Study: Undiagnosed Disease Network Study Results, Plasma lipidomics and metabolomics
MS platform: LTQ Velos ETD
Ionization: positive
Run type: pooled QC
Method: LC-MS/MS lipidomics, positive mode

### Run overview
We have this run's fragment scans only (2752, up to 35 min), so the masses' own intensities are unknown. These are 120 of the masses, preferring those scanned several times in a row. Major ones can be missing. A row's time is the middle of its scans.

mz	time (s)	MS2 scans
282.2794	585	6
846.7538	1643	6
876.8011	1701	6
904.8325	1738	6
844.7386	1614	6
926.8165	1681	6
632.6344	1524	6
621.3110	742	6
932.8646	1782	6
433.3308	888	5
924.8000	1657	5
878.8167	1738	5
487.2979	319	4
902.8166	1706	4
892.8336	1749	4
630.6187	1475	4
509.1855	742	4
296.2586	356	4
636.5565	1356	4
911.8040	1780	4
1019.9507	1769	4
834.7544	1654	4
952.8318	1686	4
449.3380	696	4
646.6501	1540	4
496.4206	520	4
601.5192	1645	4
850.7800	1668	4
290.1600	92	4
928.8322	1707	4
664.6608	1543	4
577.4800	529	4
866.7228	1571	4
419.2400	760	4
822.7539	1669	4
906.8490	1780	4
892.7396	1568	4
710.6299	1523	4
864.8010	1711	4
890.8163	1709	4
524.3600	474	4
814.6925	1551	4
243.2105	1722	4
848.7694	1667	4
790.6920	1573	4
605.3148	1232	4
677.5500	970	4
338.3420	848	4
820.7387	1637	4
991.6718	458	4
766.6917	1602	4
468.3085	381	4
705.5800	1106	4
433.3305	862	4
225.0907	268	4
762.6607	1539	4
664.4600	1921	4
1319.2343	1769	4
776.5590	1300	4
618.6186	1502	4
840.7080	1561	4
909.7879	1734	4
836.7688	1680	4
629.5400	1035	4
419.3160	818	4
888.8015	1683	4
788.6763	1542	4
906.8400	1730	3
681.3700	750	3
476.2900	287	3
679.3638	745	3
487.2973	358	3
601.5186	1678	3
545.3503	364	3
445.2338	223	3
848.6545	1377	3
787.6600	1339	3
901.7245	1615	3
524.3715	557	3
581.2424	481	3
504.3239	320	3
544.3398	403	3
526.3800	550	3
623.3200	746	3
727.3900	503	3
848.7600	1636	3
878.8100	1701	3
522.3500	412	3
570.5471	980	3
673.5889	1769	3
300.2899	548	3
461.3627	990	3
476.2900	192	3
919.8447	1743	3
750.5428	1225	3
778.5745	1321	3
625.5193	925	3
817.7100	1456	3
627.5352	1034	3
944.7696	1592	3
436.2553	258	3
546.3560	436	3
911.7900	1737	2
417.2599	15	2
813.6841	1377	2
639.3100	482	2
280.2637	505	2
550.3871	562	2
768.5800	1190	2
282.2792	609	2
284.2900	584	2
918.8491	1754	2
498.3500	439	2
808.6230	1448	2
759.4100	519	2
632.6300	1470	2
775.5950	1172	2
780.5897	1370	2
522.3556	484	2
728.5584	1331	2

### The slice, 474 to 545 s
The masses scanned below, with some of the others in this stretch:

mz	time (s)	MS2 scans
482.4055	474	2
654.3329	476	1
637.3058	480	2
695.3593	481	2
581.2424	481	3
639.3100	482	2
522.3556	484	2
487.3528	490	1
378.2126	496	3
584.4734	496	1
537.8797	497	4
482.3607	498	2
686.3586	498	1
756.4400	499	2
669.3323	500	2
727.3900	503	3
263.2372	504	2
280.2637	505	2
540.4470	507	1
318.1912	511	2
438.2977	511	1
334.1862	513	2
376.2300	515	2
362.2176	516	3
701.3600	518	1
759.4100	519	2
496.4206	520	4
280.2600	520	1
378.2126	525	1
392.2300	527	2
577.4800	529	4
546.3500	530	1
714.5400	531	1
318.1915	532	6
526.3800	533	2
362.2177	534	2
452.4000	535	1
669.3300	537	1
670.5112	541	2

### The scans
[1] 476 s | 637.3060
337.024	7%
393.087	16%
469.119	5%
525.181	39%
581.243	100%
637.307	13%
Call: Best ion formula, uncertain: C33H51O8P2+. Another ion of the same compound would help confirm this. Confidence 0.68.

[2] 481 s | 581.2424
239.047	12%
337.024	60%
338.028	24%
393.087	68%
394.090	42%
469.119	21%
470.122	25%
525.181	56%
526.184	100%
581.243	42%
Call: Mass differences fit C4H8 to 525.181.

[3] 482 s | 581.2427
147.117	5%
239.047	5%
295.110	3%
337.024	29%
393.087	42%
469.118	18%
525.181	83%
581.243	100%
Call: Ranked ion formulas (unconfirmed): C29H43O8P2+, score 0.27. Mass differences fit C4H8 to 525.181. By mass alone: 147.117 C11H15+.

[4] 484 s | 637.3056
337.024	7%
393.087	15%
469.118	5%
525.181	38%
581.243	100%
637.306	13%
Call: Best ion formula, uncertain: C33H51O8P2+. Another ion of the same compound would help confirm this. Confidence 0.73.

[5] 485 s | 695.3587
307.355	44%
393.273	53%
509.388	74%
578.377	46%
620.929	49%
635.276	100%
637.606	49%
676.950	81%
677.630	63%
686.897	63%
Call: Best ion formula, uncertain: C35H57N2O8P2+. Another ion of the same compound would help confirm this.

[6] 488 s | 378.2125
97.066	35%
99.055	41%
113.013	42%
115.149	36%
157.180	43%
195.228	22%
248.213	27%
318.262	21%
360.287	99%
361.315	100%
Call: Best ion formula, uncertain: C17H32NO8+. This scan alone may not settle the call.

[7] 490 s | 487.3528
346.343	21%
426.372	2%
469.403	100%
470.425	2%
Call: Best ion formula, uncertain: C29H47N2O4+. This scan alone may not settle the call. Much of the strong signal is not assigned to this ion.

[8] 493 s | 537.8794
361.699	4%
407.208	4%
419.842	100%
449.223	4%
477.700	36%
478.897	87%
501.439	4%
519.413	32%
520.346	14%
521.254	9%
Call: Reads as inorganic or metal-containing ion. Confidence 0.80.

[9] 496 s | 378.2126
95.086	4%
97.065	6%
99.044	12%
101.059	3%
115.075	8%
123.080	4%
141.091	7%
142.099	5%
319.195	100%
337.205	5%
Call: Best ion formula, uncertain: C17H32NO8+. This scan alone may not settle the call. Much of the strong signal is not assigned to this ion.

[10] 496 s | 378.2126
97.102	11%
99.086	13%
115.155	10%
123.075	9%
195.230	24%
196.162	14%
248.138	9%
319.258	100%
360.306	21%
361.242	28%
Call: Best ion formula, uncertain: C17H32NO8+. This scan alone may not settle the call. Much of the strong signal is not assigned to this ion.

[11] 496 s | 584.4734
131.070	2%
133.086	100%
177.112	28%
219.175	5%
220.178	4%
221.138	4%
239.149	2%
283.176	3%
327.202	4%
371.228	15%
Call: Best ion formula, uncertain: C30H66NO9+. Confidence 0.66. Class: Organooxygen compounds.
Chance of each structure for C30H62O9 [M+NH4]+:
- CCCCCCCCCCCCCCOCCOCCOCCOCCOCCOCCOCCOCCO: 47%
- not listed: 53%

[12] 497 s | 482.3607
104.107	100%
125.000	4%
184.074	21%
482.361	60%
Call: Probably LPC O-16:0, C24H52NO6P, as [M+H]+. Confidence 0.84.

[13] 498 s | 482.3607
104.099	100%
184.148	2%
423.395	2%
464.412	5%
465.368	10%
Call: Ion formula C24H53NO6P+; adduct and structure open. This scan alone may not settle the call.

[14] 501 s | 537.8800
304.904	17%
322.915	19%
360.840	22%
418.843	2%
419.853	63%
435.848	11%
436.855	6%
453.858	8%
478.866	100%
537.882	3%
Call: Reads as inorganic or metal-containing ion. Confidence 0.80.

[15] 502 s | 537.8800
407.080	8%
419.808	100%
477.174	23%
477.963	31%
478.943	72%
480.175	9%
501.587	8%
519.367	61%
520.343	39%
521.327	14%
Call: Reads as inorganic or metal-containing ion. This scan alone may not settle the call. Confidence 0.78.

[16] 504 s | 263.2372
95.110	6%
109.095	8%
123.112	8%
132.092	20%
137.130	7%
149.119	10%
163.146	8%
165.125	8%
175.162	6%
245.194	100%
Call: Ion formula C18H31O+; adduct and structure open. This scan alone may not settle the call. Much of the strong signal is not assigned to this ion.

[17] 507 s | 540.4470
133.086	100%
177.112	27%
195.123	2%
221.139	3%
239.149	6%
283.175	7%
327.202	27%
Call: Peaks explained: 327.202 C14H31O8+, 283.175 C12H27O7+, 239.149 C10H23O6+. [M+NH4]+ of C28H58O8; a weak lead is CCCCCCCCCCCCCCOCCOCCOCCOCCOCCOCCOCCO or something close to it. Confidence 0.51. Class: Organooxygen compounds.

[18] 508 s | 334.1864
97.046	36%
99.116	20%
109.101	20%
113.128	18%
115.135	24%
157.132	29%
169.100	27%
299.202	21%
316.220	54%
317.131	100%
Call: Best ion formula, uncertain: C15H28NO7+. The call may need more than this one scan.

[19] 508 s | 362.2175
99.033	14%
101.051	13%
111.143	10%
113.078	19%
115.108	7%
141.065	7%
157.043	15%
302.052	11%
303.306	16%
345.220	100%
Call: Ion formula C17H32NO7+; adduct and structure open. This scan alone may not settle the call.

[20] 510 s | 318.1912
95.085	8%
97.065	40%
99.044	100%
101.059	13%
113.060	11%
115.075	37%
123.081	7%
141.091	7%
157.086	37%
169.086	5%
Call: Peaks explained: 99.044 C5H7O2+, 97.065 C6H9O+. C15H28NO6+; most likely C15H24O6 as [M+NH4]+. No structure assigned. Confidence 0.87.
Chance of each structure for C15H24O6 [M+NH4]+:
- CC=COC1C(C2COC(C)(C)O2)OC2OC(C)(C)OC21: 11%
- not listed: 89%

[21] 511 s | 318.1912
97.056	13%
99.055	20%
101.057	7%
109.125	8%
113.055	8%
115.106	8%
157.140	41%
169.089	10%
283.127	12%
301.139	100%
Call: Ion formula C15H28NO6+; adduct and structure open. This scan alone may not settle the call. Much of the strong signal is not assigned to this ion.

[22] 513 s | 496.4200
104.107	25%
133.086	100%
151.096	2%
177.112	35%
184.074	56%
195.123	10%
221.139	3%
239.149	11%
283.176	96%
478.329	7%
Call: By mass alone: 133.086 C6H13O3+, 104.107 C5H14NO+.

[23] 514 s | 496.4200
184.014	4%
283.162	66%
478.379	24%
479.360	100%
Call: Ion formula C26H58NO7+; adduct and structure open. This scan alone may not settle the call. Much of the strong signal is not assigned to this ion.

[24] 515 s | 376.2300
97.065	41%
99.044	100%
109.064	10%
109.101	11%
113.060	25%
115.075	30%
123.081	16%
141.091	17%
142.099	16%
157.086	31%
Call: Ranked ion formulas (unconfirmed): C16H35NNaO7+, score 0.71. If right, neutral C16H35NO7, [M+Na]+. Assuming C16H35NNaO7+: assigned ions: 157.086 C8H13O3+, 141.091 C8H13O2+, 115.075 C6H11O2+, 113.060 C6H9O2+, 99.044 C5H7O2+, 97.065 C6H9O+.

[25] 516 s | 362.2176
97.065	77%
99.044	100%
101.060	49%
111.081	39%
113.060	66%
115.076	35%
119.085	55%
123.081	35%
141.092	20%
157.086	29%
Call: C17H32NO7+; most likely C17H28O7 as [M+NH4]+. No structure assigned. Confidence 0.79.

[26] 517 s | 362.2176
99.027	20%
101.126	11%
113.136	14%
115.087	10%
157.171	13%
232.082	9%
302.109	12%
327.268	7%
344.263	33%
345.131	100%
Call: Ion formula C17H32NO7+; adduct and structure open. This scan alone may not settle the call.

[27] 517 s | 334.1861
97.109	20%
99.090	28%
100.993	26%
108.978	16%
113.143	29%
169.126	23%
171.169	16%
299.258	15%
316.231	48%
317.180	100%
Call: Ion formula C15H28NO7+; adduct and structure open. This scan alone may not settle the call.

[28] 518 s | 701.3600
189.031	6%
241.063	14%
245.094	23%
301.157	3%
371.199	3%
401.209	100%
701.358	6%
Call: Best ion formula, uncertain: C35H59O10P2+. Confidence 0.75.

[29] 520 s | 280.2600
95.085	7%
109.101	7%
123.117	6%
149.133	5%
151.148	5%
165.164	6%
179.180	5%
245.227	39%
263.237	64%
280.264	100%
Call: Unassigned.

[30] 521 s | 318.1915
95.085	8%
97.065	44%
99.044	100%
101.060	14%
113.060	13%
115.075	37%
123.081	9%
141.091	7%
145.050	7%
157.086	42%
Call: Fragments: 99.044 C5H7O2+, 97.065 C6H9O+. C15H28NO6+; most likely C15H24O6 as [M+NH4]+. No structure assigned. Confidence 0.88.
Chance of each structure for C15H24O6 [M+NH4]+:
- CC=COC1C(C2COC(C)(C)O2)OC2OC(C)(C)OC21: 11%
- not listed: 89%

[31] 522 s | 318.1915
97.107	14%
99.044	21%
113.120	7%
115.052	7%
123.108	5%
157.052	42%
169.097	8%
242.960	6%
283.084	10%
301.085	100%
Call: Ion formula C15H28NO6+; adduct and structure open. This scan alone may not settle the call. Much of the strong signal is not assigned to this ion.

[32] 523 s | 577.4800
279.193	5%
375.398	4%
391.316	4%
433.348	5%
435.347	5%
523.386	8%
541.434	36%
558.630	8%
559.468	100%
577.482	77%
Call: Ion formula C36H65O5+; adduct and structure open. This scan alone may not settle the call.

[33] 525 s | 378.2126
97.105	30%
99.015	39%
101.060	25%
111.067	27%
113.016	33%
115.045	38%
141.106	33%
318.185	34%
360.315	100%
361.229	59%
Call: By mass alone: 111.067 C4H7N4+, 101.060 C5H9O2+.

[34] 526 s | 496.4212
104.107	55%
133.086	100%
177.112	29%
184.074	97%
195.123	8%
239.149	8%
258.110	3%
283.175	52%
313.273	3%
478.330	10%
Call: By mass alone: 133.086 C6H13O3+, 104.107 C5H14NO+.

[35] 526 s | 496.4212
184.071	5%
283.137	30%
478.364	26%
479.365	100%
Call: Ion formula C26H58NO7+; adduct and structure open. This scan alone may not settle the call. Much of the strong signal is not assigned to this ion.

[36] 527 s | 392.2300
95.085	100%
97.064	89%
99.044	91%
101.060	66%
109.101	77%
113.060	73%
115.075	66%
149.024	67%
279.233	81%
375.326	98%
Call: By mass alone: 115.075 C6H11O2+, 113.060 C6H9O2+, 109.101 C8H13+, 99.044 C5H7O2+, 95.085 C7H11+.

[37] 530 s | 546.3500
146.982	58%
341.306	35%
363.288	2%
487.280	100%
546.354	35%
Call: Probably LPC 18:0, C26H54NO7P, as [M+Na]+. Confidence 0.74.

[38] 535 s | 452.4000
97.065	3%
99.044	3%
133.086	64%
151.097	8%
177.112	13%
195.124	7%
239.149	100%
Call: By mass alone: 151.097 C6H15O4+, 133.086 C6H13O3+.

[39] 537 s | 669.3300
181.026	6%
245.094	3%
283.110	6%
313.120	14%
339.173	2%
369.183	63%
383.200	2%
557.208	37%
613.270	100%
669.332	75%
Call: Ranked ion formulas (unconfirmed): C34H55O9P2+, score 0.10.

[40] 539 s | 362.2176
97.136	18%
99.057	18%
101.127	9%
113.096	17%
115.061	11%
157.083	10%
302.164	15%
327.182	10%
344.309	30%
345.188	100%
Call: Ion formula C17H32NO7+; adduct and structure open. This scan alone may not settle the call.

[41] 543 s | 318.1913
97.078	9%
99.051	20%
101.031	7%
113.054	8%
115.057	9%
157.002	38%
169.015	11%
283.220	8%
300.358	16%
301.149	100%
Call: Ion formula C15H28NO6+; adduct and structure open. This scan alone may not settle the call.

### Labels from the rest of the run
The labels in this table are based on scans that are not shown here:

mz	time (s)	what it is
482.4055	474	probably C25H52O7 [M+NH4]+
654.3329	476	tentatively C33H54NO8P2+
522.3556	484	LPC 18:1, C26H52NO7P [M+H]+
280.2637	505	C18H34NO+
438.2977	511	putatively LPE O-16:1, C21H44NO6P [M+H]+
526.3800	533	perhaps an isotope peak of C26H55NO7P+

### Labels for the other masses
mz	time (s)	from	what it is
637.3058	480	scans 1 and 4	tentatively C33H51O8P2+
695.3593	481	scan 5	tentatively C35H57N2O8P2+
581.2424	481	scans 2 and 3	unknown
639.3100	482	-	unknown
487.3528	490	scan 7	tentatively C29H47N2O4+ (the spectrum may be mixed)
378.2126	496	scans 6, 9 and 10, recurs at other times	tentatively C17H32NO8+ (perhaps background, or a peak's tail)
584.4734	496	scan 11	tentatively C30H66NO9+
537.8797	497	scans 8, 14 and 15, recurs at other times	probably an inorganic or metal-containing ion (perhaps background, or a peak's tail)
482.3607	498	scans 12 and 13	likely LPC O-16:0, C24H52NO6P [M+H]+
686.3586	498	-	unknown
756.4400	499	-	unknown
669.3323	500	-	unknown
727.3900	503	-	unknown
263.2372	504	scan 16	probably C18H31O+ (the spectrum may be mixed)
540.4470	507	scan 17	tentatively CCCCCCCCCCCCCCOCCOCCOCCOCCOCCOCCOCCO or an isomer, C28H58O8 [M+NH4]+, usually a lab contaminant
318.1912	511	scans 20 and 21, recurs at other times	probably C15H24O6 [M+NH4]+ (perhaps background, or a peak's tail)
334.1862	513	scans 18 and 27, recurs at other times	tentatively C15H28NO7+ (perhaps background, or a peak's tail)
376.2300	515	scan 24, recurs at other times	unknown (perhaps background, or a peak's tail)
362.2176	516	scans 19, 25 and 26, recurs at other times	probably C17H28O7 [M+NH4]+ (perhaps background, or a peak's tail)
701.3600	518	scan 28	tentatively C35H59O10P2+
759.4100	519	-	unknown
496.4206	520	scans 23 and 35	probably C26H58NO7+ (the spectrum may be mixed)
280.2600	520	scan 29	unknown
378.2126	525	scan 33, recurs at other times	unknown (perhaps background, or a peak's tail)
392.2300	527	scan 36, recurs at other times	unknown (perhaps background, or a peak's tail)
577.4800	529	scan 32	probably C36H65O5+
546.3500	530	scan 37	likely LPC 18:0, C26H54NO7P [M+Na]+
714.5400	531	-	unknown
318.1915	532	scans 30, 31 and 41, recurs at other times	probably C15H24O6 [M+NH4]+ (perhaps background, or a peak's tail)
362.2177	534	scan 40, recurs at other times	probably C17H32NO7+ (perhaps background, or a peak's tail)
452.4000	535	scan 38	unknown
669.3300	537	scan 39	unknown
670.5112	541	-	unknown